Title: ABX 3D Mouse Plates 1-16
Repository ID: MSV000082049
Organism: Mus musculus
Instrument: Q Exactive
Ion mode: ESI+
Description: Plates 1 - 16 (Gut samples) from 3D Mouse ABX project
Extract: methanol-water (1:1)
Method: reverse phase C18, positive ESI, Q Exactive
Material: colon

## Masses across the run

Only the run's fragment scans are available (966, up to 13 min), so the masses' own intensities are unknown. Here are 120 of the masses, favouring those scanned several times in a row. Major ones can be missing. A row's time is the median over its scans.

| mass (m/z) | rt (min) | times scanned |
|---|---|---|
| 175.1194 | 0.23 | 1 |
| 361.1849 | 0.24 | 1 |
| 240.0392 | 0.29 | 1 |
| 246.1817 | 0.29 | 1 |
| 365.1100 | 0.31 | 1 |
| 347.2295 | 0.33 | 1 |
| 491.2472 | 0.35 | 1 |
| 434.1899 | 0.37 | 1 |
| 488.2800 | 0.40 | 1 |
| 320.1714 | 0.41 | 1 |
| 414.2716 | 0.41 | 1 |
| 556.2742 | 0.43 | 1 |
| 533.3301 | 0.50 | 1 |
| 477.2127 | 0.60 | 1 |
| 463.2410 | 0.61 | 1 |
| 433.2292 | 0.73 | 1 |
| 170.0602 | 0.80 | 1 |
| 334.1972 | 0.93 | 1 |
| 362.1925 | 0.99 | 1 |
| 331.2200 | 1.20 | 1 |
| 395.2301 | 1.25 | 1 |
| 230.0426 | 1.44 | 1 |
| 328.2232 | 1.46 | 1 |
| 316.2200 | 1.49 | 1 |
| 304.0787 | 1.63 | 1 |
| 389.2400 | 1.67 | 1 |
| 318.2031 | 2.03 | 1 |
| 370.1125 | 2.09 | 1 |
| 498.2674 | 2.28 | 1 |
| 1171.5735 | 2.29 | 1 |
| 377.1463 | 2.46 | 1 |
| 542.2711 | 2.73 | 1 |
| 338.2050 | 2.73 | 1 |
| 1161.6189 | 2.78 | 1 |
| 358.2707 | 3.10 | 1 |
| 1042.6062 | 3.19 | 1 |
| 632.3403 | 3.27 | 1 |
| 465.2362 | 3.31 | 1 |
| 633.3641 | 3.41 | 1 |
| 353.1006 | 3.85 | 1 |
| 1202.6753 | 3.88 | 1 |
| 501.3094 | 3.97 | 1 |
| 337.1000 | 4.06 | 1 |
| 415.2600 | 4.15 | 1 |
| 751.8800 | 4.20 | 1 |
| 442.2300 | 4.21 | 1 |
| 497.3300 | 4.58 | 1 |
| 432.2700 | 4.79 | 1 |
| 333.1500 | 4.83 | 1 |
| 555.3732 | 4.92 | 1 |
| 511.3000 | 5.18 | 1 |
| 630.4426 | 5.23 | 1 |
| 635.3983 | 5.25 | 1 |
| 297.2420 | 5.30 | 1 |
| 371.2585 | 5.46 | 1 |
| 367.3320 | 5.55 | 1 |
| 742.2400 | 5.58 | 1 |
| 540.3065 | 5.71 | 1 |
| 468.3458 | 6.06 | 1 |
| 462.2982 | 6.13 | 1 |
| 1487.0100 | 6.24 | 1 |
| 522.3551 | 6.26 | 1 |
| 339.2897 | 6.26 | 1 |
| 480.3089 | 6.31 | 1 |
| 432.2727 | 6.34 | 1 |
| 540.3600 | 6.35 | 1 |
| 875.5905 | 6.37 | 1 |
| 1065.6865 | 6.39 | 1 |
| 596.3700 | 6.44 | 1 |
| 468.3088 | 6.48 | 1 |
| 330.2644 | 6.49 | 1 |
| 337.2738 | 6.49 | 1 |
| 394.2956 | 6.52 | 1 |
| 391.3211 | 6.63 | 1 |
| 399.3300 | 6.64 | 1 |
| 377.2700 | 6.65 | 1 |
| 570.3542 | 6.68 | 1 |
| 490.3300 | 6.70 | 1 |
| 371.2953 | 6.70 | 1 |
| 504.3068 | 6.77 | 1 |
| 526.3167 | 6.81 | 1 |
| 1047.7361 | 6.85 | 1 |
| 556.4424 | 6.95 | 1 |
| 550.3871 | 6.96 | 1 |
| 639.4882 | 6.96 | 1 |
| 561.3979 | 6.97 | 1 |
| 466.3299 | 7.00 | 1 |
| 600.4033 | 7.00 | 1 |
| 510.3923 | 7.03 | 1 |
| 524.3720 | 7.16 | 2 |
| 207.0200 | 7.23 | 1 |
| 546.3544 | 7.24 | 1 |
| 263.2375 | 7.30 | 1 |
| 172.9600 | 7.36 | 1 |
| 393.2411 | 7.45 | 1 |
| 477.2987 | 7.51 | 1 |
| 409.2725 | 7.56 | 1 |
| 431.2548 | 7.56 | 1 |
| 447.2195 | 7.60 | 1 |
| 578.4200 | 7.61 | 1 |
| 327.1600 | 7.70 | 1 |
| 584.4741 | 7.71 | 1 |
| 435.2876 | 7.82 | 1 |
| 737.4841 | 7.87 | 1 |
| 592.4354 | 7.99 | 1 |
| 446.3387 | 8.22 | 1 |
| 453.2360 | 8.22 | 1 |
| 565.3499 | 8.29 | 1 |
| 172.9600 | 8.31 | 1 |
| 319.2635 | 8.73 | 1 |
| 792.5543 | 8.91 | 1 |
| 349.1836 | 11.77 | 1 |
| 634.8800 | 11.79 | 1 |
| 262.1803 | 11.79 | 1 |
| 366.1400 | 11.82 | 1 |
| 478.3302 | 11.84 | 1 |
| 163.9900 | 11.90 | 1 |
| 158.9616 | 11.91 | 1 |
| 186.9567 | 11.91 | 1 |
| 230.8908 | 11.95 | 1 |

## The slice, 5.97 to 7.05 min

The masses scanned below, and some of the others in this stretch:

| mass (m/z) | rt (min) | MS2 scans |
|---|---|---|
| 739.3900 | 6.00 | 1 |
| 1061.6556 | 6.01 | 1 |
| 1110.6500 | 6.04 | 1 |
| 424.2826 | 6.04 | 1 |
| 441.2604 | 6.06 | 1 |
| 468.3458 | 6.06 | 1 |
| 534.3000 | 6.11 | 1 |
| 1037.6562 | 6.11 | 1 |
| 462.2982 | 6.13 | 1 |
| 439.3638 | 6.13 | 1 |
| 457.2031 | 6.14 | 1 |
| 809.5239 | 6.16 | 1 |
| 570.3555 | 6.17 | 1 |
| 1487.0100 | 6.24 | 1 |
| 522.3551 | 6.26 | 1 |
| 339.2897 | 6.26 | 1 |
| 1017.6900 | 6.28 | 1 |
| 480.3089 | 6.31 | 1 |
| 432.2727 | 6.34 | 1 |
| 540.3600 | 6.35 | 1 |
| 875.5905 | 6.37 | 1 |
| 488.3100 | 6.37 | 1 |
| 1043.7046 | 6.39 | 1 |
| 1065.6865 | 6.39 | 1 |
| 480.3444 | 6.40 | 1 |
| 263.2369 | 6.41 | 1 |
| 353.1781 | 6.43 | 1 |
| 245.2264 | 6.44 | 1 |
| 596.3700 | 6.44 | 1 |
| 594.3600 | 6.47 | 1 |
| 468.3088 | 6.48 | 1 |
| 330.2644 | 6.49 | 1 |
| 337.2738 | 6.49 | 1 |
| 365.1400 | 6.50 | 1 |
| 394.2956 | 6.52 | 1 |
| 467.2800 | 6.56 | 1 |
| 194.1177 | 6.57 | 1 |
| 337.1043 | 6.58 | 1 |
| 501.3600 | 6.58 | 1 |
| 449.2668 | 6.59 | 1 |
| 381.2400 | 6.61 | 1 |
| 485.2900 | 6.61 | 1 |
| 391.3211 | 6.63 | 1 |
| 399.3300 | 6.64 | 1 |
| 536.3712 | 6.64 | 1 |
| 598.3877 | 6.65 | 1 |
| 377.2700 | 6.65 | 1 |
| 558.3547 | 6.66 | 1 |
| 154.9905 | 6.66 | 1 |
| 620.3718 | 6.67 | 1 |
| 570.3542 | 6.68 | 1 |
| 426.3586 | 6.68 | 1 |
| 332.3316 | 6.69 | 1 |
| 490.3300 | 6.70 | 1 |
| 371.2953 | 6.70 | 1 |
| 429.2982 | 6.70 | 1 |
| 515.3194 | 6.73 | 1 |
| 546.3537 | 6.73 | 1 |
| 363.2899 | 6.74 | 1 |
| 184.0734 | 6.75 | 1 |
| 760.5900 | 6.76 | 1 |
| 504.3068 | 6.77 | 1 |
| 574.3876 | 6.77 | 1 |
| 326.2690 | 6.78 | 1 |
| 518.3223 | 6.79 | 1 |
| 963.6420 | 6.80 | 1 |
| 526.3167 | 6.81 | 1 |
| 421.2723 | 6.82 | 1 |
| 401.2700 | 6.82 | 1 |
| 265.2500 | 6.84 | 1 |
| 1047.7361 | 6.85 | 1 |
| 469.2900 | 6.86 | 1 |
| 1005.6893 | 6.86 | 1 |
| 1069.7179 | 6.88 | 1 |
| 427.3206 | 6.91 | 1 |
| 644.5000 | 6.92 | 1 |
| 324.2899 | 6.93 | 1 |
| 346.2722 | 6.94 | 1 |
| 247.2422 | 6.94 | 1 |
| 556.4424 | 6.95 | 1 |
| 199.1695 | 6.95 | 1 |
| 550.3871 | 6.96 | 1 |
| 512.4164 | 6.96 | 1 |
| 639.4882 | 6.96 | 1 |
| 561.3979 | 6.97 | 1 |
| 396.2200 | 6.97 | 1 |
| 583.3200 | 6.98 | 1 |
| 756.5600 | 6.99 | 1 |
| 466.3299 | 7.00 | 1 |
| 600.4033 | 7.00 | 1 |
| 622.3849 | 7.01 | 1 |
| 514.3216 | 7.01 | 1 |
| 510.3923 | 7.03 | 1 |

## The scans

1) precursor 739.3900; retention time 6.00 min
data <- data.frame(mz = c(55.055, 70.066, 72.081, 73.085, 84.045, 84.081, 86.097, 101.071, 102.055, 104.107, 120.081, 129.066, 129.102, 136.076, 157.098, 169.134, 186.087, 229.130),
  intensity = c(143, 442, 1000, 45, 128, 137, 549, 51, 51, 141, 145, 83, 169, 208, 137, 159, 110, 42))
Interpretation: Fragments with one fitting formula: 169.134 C9H17N2O+, 157.098 C7H13N2O2+, 136.076 C8H10NO+, 129.066 C5H9N2O2+, 120.081 C8H10N+, 104.107 C5H14NO+, 102.055 C4H8NO2+, 101.071 C4H9N2O+, 86.097 C5H12N+, 84.081 C5H10N+, 84.045 C4H6NO+, 72.081 C4H10N+, 70.066 C4H8N+, 55.055 C4H7+. Possible markers: 136.076 (tyrosine immonium), 86.097 (leucine or isoleucine immonium), 70.066 (proline immonium). No formula scored well. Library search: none.

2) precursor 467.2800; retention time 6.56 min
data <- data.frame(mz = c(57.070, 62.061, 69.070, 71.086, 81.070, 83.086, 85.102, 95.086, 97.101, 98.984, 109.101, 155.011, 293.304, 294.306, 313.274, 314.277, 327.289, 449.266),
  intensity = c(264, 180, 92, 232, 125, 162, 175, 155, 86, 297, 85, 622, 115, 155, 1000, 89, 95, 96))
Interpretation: Tentative composition C22H44O8P+.
Fragment ions: 449.266: C22H42O7P+ loss of H2O; 327.289: C20H39O3+; 313.274: C19H37O3+; 155.011: C3H8O5P+; 109.101: C8H13+; 98.984: H4O4P+; 97.101: C7H13+; 95.086: C7H11+; 85.102: C6H13+; 83.086: C6H11+; 81.070: C6H9+; 71.086: C5H11+; 69.070: C5H9+; 57.070: C4H9+

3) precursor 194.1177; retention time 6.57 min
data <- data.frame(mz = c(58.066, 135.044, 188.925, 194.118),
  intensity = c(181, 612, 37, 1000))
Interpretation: Tentatively (4-carboxyphenyl)methyl-trimethylazanium, C[N+](C)(C)Cc1ccc(C(=O)O)cc1 (C11H16NO2, [M]+).
Ranked candidates for C11H16NO2 [M]+: (4-carboxyphenyl)methyl-trimethylazanium, C[N+](C)(C)Cc1ccc(C(=O)O)cc1, p=57%; (3-carboxyphenyl)methyl-trimethylazanium, C[N+](C)(C)Cc1cccc(C(=O)O)c1, p=6%; something else, p=37%
Fragment ions: 194.118: C11H16NO2+ (precursor); 135.044: C8H7O2+ loss of C3H9N; 58.066: C3H8N+

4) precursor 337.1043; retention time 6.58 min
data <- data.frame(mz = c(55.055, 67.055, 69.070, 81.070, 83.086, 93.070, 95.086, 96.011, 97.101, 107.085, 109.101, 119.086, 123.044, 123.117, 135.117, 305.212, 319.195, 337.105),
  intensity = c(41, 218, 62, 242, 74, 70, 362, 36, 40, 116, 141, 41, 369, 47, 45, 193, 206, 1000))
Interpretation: C18H18NaO5+; most likely C18H18O5 as [M+Na]+. No structure assigned.
Fragment ions: 337.105: C18H18NaO5+ (precursor); 135.117: C10H15+; 123.044: C7H7O2+; 119.086: C9H11+; 109.101: C8H13+; 107.085: C8H11+; 97.101: C7H13+; 95.086: C7H11+; 93.070: C7H9+; 83.086: C6H11+; 81.070: C6H9+; 69.070: C5H9+; 67.055: C5H7+; 55.055: C4H7+

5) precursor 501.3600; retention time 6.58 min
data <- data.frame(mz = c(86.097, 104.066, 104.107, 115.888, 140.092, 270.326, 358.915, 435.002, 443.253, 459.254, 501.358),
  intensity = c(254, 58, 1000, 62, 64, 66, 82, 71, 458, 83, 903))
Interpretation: Fragments with one fitting formula: 104.107 C5H14NO+, 86.097 C5H12N+. Possible markers: 104.107 (choline), 86.097 (leucine or isoleucine immonium). No formula scored well. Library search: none.

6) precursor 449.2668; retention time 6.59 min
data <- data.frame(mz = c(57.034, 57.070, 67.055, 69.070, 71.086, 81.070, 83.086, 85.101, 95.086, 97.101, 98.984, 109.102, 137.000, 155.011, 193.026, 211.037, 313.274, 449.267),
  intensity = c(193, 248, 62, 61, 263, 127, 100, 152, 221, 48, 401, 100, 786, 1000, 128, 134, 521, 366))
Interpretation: C22H42O7P+; most likely C22H41O7P as [M+H]+. No structure assigned. Another ion of the same compound would help confirm this.
Fragment ions: 449.267: C22H42O7P+ (precursor); 313.274: C19H37O3+; 211.037: C6H12O6P+; 193.026: C6H10O5P+; 155.011: C3H8O5P+; 137.000: C3H6O4P+; 109.102: C8H13+; 98.984: H4O4P+; 97.101: C7H13+; 95.086: C7H11+; 85.101: C6H13+; 83.086: C6H11+; 81.070: C6H9+; 71.086: C5H11+; 69.070: C5H9+; 67.055: C5H7+; 57.070: C4H9+; 57.034: C3H5O+

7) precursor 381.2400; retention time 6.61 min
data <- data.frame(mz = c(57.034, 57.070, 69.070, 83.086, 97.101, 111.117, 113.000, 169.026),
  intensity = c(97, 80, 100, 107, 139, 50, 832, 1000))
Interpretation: Candidate ion formulas, none certain: C18H38O6P+, score 0.52. If right, neutral C18H37O6P, [M+H]+. If C18H38O6P+: assigned ions: 169.026 C4H10O5P+, 113.000 CH6O4P+, 111.117 C8H15+, 97.101 C7H13+, 83.086 C6H11+, 69.070 C5H9+, 57.070 C4H9+, 57.034 C3H5O+. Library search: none.

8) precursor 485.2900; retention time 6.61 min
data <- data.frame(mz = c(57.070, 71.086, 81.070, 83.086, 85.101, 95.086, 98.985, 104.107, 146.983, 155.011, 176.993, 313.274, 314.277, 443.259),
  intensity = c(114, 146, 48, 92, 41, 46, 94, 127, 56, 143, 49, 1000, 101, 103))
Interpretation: A weak lead: LPG 16:0, C22H45O9P, [M+H]+.
Fragment ions: 313.274: C19H37O3+; 155.011: C3H8O5P+; 98.985: H4O4P+; 95.086: C7H11+; 85.101: C6H13+; 83.086: C6H11+; 81.070: C6H9+; 71.086: C5H11+; 57.070: C4H9+

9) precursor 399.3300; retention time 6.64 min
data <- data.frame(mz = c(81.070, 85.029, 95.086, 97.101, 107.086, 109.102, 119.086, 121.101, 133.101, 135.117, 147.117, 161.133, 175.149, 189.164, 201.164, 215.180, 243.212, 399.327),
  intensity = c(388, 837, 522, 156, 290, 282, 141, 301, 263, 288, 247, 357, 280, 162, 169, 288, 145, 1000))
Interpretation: Fragments with one fitting formula: 161.133 C12H17+, 147.117 C11H15+, 135.117 C10H15+, 133.101 C10H13+, 121.101 C9H13+, 119.086 C9H11+, 109.102 C8H13+, 107.086 C8H11+, 97.101 C7H13+, 95.086 C7H11+, 85.029 C4H5O2+, 81.070 C6H9+. Candidate ion formulas, none certain: C24H47O2S+, score 0.25. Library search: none.

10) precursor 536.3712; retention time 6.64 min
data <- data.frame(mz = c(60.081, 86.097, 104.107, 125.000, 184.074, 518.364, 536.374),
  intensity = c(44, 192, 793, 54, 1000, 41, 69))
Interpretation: LPC 19:1, C27H54NO7P, [M+H]+; lysophosphatidylcholine by its class-specific fragments.
Fragment ions: 536.374: C27H55NO7P+ (precursor); 518.364: C27H53NO6P+ loss of H2O; 184.074: C5H15NO4P+; 125.000: C2H6O4P+; 104.107: C5H14NO+; 86.097: C5H12N+; 60.081: C3H10N+

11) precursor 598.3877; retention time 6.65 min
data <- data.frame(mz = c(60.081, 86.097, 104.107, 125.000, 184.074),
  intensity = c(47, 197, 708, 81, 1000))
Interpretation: lysophosphatidylcholine; LPC 24:5; C32H56NO7P; [M+H]+.
Fragment ions: 184.074: C5H15NO4P+; 125.000: C2H6O4P+; 104.107: C5H14NO+; 86.097: C5H12N+; 60.081: C3H10N+

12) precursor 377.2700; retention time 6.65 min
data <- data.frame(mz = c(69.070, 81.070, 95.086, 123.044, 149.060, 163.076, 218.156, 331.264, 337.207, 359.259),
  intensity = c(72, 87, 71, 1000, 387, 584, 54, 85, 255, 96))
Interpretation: C23H37O4+; most likely C23H36O4 as [M+H]+. No structure assigned.
Fragment ions: 359.259: C23H35O3+ loss of H2O; 331.264: C22H35O2+ loss of CH2O2; 163.076: C10H11O2+; 149.060: C9H9O2+; 123.044: C7H7O2+; 95.086: C7H11+; 81.070: C6H9+; 69.070: C5H9+

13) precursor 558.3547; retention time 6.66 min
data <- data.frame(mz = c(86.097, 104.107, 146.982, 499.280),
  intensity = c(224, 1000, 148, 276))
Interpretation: Comes out with scan 10, and together they fit one molecule, C27H54NO7P, as [M+H]+ there and [M+Na]+ here. A weak lead: LPC 19:1, C27H54NO7P, [M+Na]+.
Fragment ions: 499.280: C24H45NaO7P+ loss of C3H9N; 146.982: C2H5NaO4P+; 104.107: C5H14NO+; 86.097: C5H12N+

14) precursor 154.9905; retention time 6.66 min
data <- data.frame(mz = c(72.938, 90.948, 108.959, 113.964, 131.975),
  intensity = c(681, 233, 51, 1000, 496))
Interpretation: Likely inorganic or metal-containing ion.

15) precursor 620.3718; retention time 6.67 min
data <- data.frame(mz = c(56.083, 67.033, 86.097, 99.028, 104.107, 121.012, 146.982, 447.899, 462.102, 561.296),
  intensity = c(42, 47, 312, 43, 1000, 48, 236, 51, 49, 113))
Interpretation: Appears at about the same time as scan 11, and the two masses fit one molecule, C32H56NO7P, as [M+H]+ there and [M+Na]+ here. A weak lead: LPC 24:5, C32H56NO7P, [M+Na]+.
Fragment ions: 561.296: C29H47NaO7P+ loss of C3H9N; 146.982: C2H5NaO4P+; 104.107: C5H14NO+; 86.097: C5H12N+

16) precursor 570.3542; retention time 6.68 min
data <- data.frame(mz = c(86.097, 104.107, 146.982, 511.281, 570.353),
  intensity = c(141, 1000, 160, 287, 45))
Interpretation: A weak lead: LPC 20:2, C28H54NO7P, [M+Na]+.
Fragment ions: 570.353: C28H54NNaO7P+ (precursor); 511.281: C25H45NaO7P+ loss of C3H9N; 146.982: C2H5NaO4P+; 104.107: C5H14NO+; 86.097: C5H12N+

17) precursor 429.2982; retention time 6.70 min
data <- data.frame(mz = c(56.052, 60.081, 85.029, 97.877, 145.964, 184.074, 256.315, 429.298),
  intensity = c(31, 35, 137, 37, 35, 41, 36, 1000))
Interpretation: Fragments with one fitting formula: 85.029 C4H5O2+, 60.081 C3H10N+. Possible markers: 85.029 (the acylcarnitine marker). No formula scored well. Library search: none.

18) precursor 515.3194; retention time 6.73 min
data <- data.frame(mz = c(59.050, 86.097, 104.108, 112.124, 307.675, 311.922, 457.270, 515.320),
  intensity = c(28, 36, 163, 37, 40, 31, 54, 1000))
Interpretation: Fragments with one fitting formula: 104.108 C5H14NO+, 86.097 C5H12N+. Possible markers: 104.108 (choline), 86.097 (leucine or isoleucine immonium). No formula scored well. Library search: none.

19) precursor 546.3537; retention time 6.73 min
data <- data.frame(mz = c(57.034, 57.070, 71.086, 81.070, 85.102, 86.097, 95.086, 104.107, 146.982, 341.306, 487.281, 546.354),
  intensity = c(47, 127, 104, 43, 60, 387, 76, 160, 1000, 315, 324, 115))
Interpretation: C26H54NNaO7P+; most likely C26H54NO7P as [M+Na]+. No structure assigned.
Fragment ions: 546.354: C26H54NNaO7P+ (precursor); 487.281: C23H45NaO7P+ loss of C3H9N; 341.306: C21H41O3+; 146.982: C2H5NaO4P+; 104.107: C5H14NO+; 95.086: C7H11+; 86.097: C5H12N+; 85.102: C6H13+; 81.070: C6H9+; 71.086: C5H11+; 57.070: C4H9+; 57.034: C3H5O+

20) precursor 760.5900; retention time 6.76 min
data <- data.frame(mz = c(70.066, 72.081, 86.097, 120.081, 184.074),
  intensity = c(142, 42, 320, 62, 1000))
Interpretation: C42H83NO8P+; most likely C42H82NO8P as [M+H]+. No structure assigned.
Fragment ions: 184.074: C5H15NO4P+; 120.081: C8H10N+; 86.097: C5H12N+; 72.081: C4H10N+; 70.066: C4H8N+

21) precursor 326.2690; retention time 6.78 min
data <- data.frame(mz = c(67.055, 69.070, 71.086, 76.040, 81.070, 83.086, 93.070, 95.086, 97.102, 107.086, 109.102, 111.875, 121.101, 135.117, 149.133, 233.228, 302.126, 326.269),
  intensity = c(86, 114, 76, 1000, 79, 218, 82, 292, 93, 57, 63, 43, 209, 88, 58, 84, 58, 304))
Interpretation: Likely the lipid FA 17:1 amide of glycine (C19H35NO3, [M+H]+).
Fragment ions: 326.269: C19H36NO3+ (precursor); 149.133: C11H17+; 135.117: C10H15+; 121.101: C9H13+; 109.102: C8H13+; 107.086: C8H11+; 97.102: C7H13+; 95.086: C7H11+; 93.070: C7H9+; 83.086: C6H11+; 81.070: C6H9+; 76.040: C2H6NO2+; 71.086: C5H11+; 69.070: C5H9+; 67.055: C5H7+

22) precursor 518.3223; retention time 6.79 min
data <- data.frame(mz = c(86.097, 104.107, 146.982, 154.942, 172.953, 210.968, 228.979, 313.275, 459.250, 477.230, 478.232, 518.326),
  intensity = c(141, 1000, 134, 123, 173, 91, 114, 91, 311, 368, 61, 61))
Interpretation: A weak lead: LPC 16:0, C24H50NO7P, [M+Na]+.
Fragment ions: 518.326: C24H50NNaO7P+ (precursor); 459.250: C21H41NaO7P+ loss of C3H9N; 313.275: C19H37O3+; 146.982: C2H5NaO4P+; 104.107: C5H14NO+; 86.097: C5H12N+

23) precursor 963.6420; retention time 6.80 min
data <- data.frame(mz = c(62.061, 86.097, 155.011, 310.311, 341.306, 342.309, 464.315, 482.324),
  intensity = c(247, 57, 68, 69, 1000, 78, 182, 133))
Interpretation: Tentative composition C46H97N2O14P2+. Class: Glycerophospholipids.
Fragment ions: 464.315: C23H47NO6P+; 341.306: C21H41O3+; 310.311: C20H40NO+; 155.011: C3H8O5P+; 86.097: C5H12N+; 62.061: C2H8NO+

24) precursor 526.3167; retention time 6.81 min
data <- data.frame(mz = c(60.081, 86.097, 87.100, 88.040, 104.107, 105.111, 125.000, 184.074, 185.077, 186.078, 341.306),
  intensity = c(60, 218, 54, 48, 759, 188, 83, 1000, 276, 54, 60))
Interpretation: A weak lead: LPS 18:0, C24H48NO9P, [M+H]+.
Fragment ions: 341.306: C21H41O3+; 184.074: C5H15NO4P+; 125.000: C2H6O4P+; 104.107: C5H14NO+; 88.040: C3H6NO2+; 86.097: C5H12N+; 60.081: C3H10N+

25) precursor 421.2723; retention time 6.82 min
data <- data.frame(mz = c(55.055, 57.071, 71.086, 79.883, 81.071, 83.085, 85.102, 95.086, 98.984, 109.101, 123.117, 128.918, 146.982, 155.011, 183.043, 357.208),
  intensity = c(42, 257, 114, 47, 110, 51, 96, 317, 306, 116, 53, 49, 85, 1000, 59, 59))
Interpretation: Tentative composition C21H42O6P+.
Ranked candidates for C21H41O6P [M+H]+: CPA(18:0/0:0), CCCCCCCCCCCCCCCCCC(=O)OCC1COP(=O)(O)O1, p=41%; something else, p=59%
Fragment ions: 155.011: C3H8O5P+; 123.117: C9H15+; 109.101: C8H13+; 98.984: H4O4P+; 95.086: C7H11+; 85.102: C6H13+; 83.085: C6H11+; 81.071: C6H9+; 71.086: C5H11+; 57.071: C4H9+; 55.055: C4H7+

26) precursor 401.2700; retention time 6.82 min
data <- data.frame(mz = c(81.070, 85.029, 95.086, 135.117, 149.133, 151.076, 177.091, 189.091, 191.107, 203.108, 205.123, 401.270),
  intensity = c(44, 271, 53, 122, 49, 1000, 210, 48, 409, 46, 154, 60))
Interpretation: Tentatively 11'-carboxy-gamma-tocotrienol, CC(=CCCC1(C)CCc2cc(O)c(C)c(C)c2O1)CCC=C(C)CCC(=O)O (C25H36O4, [M+H]+).
Ranked candidates for C25H36O4 [M+H]+: 11'-carboxy-gamma-tocotrienol, CC(=CCCC1(C)CCc2cc(O)c(C)c(C)c2O1)CCC=C(C)CCC(=O)O, p=50%; CCCOC(=O)C(C)=CCCC(C)=CCCC1(C)CCc2cc(O)cc(C)c2O1, p=8%; something else, p=42%
Fragment ions: 401.270: C25H37O4+ (precursor); 205.123: C13H17O2+; 203.108: C13H15O2+; 191.107: C12H15O2+; 189.091: C12H13O2+; 177.091: C11H13O2+; 151.076: C9H11O2+; 149.133: C11H17+; 135.117: C10H15+; 95.086: C7H11+; 85.029: C4H5O2+; 81.070: C6H9+

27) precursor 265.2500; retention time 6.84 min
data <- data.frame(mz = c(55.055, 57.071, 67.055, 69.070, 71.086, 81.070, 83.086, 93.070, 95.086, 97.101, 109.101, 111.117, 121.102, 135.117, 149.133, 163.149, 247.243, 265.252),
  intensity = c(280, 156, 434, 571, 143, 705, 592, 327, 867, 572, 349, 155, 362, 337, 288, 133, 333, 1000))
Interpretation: Fragments with one fitting formula: 71.086 C5H11+, 57.071 C4H9+, 55.055 C4H7+. Candidate ion formulas, none certain: C16H34NaO+, score 0.08. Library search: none.

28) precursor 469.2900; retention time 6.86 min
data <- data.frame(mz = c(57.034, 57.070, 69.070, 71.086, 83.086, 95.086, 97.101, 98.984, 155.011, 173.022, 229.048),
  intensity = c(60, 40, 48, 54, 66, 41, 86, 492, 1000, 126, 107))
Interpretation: Fragments with one fitting formula: 97.101 C7H13+, 83.086 C6H11+, 71.086 C5H11+, 57.034 C3H5O+. No formula scored well. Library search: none.

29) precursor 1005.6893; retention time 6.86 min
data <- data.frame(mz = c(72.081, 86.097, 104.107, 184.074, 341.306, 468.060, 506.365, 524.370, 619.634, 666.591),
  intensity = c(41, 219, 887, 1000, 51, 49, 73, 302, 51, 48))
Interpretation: Fragments with one fitting formula: 104.107 C5H14NO+, 86.097 C5H12N+. Possible markers: 104.107 (choline). No formula scored well. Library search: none.

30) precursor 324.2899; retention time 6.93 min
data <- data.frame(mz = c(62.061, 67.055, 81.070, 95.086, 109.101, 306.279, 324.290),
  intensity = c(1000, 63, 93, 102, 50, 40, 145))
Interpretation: [M+H]+ of NAE 18:2, C20H37NO2.
Fragment ions: 324.290: C20H38NO2+ (precursor); 306.279: C20H36NO+ loss of H2O; 109.101: C8H13+; 95.086: C7H11+; 81.070: C6H9+; 67.055: C5H7+; 62.061: C2H8NO+

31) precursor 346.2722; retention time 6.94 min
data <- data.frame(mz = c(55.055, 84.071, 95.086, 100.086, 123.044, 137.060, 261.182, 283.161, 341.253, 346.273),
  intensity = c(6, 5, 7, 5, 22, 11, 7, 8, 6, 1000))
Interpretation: Appears at about the same time as scan 30, and the two masses fit one molecule, C20H37NO2, as [M+H]+ there and [M+Na]+ here. [M+Na]+ of NAE 18:2, C20H37NO2. Another ion of the same compound would help confirm this.
Fragment ions: 346.273: C20H37NNaO2+ (precursor); 137.060: C8H9O2+; 123.044: C7H7O2+; 95.086: C7H11+; 55.055: C4H7+

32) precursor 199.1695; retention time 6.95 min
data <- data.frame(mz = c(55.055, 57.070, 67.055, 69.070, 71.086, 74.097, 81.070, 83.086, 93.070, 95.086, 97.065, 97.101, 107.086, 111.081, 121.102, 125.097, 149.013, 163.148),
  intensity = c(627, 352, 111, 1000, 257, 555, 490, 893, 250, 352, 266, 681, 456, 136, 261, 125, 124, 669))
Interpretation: Ion formula C12H23O2+; adduct and structure open.
Fragment ions: 163.148: C12H19+ loss of 2 H2O; 125.097: C8H13O+ loss of C4H10O; 121.102: C9H13+; 111.081: C7H11O+ loss of C5H12O; 107.086: C8H11+; 97.101: C7H13+; 97.065: C6H9O+; 95.086: C7H11+; 93.070: C7H9+; 83.086: C6H11+; 81.070: C6H9+; 71.086: C5H11+; 69.070: C5H9+; 67.055: C5H7+; 57.070: C4H9+; 55.055: C4H7+

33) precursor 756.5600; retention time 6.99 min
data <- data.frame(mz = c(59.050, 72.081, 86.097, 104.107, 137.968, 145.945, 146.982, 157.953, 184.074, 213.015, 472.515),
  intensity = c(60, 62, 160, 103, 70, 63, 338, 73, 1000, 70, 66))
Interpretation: Fragments with one fitting formula: 104.107 C5H14NO+, 86.097 C5H12N+, 72.081 C4H10N+. No formula scored well. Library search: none.

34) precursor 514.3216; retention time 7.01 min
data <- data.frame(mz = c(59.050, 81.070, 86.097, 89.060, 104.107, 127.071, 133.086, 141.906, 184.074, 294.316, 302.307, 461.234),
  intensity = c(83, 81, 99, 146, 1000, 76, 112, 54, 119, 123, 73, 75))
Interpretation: Fragments with one fitting formula: 133.086 C6H13O3+, 104.107 C5H14NO+, 89.060 C4H9O2+, 86.097 C5H12N+, 81.070 C6H9+, 59.050 C3H7O+. Possible markers: 104.107 (choline). Candidate ion formulas, none certain: C23H48NO11+, score 0.32. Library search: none.

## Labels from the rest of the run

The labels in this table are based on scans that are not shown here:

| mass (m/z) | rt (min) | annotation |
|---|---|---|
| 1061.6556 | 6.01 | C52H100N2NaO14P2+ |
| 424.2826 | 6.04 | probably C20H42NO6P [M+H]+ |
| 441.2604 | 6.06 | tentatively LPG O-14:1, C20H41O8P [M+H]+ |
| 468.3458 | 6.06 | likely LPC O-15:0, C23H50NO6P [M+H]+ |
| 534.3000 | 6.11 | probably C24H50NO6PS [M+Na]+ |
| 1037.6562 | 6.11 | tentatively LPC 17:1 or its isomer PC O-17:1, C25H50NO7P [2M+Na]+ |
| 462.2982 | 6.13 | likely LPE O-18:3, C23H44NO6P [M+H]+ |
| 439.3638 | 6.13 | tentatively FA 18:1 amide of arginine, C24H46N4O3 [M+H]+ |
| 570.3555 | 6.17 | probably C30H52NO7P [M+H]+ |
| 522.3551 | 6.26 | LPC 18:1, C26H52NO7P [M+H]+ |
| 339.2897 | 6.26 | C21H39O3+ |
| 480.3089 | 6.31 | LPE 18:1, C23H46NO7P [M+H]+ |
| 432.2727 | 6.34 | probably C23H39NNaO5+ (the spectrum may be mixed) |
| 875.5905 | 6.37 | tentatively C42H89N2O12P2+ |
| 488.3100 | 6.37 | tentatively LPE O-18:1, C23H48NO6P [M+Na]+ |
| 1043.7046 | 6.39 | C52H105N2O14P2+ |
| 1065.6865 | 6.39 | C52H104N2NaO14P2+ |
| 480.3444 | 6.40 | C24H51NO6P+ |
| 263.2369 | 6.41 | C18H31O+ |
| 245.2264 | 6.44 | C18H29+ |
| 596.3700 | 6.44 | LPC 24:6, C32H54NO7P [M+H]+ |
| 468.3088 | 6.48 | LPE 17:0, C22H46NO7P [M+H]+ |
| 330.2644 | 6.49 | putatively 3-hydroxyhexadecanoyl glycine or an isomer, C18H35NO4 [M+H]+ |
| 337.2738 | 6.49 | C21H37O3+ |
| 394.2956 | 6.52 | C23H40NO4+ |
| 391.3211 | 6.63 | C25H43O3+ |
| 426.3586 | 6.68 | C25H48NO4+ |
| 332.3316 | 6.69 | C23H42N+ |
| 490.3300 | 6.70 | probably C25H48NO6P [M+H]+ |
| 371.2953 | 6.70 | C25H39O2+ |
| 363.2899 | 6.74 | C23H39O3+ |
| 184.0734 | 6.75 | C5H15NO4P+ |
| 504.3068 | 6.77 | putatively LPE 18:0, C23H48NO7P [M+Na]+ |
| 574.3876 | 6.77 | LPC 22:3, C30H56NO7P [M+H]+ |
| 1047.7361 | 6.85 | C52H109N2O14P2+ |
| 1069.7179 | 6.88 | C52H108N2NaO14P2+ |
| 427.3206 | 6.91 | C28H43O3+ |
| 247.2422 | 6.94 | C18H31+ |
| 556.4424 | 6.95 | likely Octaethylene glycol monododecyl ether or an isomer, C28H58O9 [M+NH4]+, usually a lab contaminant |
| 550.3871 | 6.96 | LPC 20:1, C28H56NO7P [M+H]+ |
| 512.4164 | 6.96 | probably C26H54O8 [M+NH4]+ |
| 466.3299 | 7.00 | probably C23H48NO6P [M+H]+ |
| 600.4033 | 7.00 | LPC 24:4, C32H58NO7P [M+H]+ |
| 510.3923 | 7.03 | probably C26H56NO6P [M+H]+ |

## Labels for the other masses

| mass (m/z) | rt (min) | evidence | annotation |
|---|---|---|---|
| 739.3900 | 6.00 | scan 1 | no label |
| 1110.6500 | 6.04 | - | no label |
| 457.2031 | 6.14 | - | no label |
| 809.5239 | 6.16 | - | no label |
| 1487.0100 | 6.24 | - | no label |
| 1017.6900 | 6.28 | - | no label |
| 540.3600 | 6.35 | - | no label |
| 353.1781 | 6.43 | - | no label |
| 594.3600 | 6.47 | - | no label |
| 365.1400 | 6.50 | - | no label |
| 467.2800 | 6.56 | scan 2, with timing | probably [M+H-H2O]+ of the molecule that gives 485.2900 (tentatively LPG 16:0) |
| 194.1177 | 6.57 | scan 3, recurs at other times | tentatively (4-carboxyphenyl)methyl-trimethylazanium, C11H16NO2 [M]+, usually a lab contaminant (perhaps background, or a peak's tail) |
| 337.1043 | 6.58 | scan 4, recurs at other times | probably C18H18O5 [M+Na]+ (perhaps background, or a peak's tail) |
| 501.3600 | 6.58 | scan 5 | no label |
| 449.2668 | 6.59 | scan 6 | probably C22H41O7P [M+H]+ |
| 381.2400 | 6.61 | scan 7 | no label |
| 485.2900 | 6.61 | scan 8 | tentatively LPG 16:0, C22H45O9P [M+H]+ |
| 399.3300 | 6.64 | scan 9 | no label |
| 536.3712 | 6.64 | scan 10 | LPC 19:1, C27H54NO7P [M+H]+ |
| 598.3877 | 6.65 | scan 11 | LPC 24:5, C32H56NO7P [M+H]+ |
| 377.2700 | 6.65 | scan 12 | probably C23H36O4 [M+H]+ |
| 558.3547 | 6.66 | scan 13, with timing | probably [M+Na]+ of the molecule that gives 536.3712 (LPC 19:1) |
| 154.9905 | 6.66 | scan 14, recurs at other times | probably an inorganic or metal-containing ion (perhaps background, or a peak's tail) |
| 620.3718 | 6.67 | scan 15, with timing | probably [M+Na]+ of the molecule that gives 598.3877 (LPC 24:5) |
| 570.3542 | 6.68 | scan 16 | tentatively LPC 20:2, C28H54NO7P [M+Na]+ |
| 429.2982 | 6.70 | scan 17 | no label |
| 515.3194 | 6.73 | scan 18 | no label |
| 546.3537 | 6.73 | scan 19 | probably C26H54NO7P [M+Na]+ |
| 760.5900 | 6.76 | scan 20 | probably C42H82NO8P [M+H]+ |
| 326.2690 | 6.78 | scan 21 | likely FA 17:1 amide of glycine, C19H35NO3 [M+H]+ |
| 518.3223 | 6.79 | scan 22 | tentatively LPC 16:0, C24H50NO7P [M+Na]+ |
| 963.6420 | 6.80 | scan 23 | tentatively C46H97N2O14P2+ |
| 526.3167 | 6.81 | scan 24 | tentatively LPS 18:0, C24H48NO9P [M+H]+ |
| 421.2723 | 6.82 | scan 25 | tentatively C21H42O6P+ |
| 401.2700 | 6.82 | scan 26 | tentatively 11'-carboxy-gamma-tocotrienol, C25H36O4 [M+H]+ |
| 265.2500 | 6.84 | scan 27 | no label |
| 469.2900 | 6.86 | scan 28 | no label |
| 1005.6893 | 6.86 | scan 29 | no label |
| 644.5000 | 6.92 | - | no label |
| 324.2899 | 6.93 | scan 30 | NAE 18:2, C20H37NO2 [M+H]+ |
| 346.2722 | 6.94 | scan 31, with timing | probably [M+Na]+ of the molecule that gives 324.2899 (NAE 18:2) |
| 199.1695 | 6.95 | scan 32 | C12H23O2+ |
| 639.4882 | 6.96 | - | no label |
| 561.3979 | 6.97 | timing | probably [M+Na]+ of the molecule that gives 556.4424 (likely Octaethylene glycol monododecyl ether or an isomer), usually a lab contaminant |
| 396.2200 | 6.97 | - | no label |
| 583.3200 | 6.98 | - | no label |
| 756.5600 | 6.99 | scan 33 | no label |
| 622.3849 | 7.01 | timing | probably [M+Na]+ of the molecule that gives 600.4033 (LPC 24:4) |
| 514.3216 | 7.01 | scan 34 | no label |

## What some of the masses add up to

- At 6.61 min, 2 masses probably come from one molecule, tentatively LPG 16:0 (C22H45O9P): 485.2900 [M+H]+ and 467.2800 [M+H-H2O]+.
- At 6.64 min, 2 masses probably come from one molecule, LPC 19:1 (C27H54NO7P): 536.3712 [M+H]+ and 558.3547 [M+Na]+.
- At 6.65 min, 2 masses probably come from one molecule, LPC 24:5 (C32H56NO7P): 598.3877 [M+H]+ and 620.3718 [M+Na]+.
- At 6.93 min, 2 masses probably come from one molecule, NAE 18:2 (C20H37NO2): 324.2899 [M+H]+ and 346.2722 [M+Na]+.
- At 6.95 min, 2 masses probably come from one molecule, likely Octaethylene glycol monododecyl ether or an isomer (C28H58O9), usually a lab contaminant: 556.4424 [M+NH4]+ and 561.3979 [M+Na]+.
- At 7.00 min, 2 masses probably come from one molecule, LPC 24:4 (C32H58NO7P): 600.4033 [M+H]+ and 622.3849 [M+Na]+.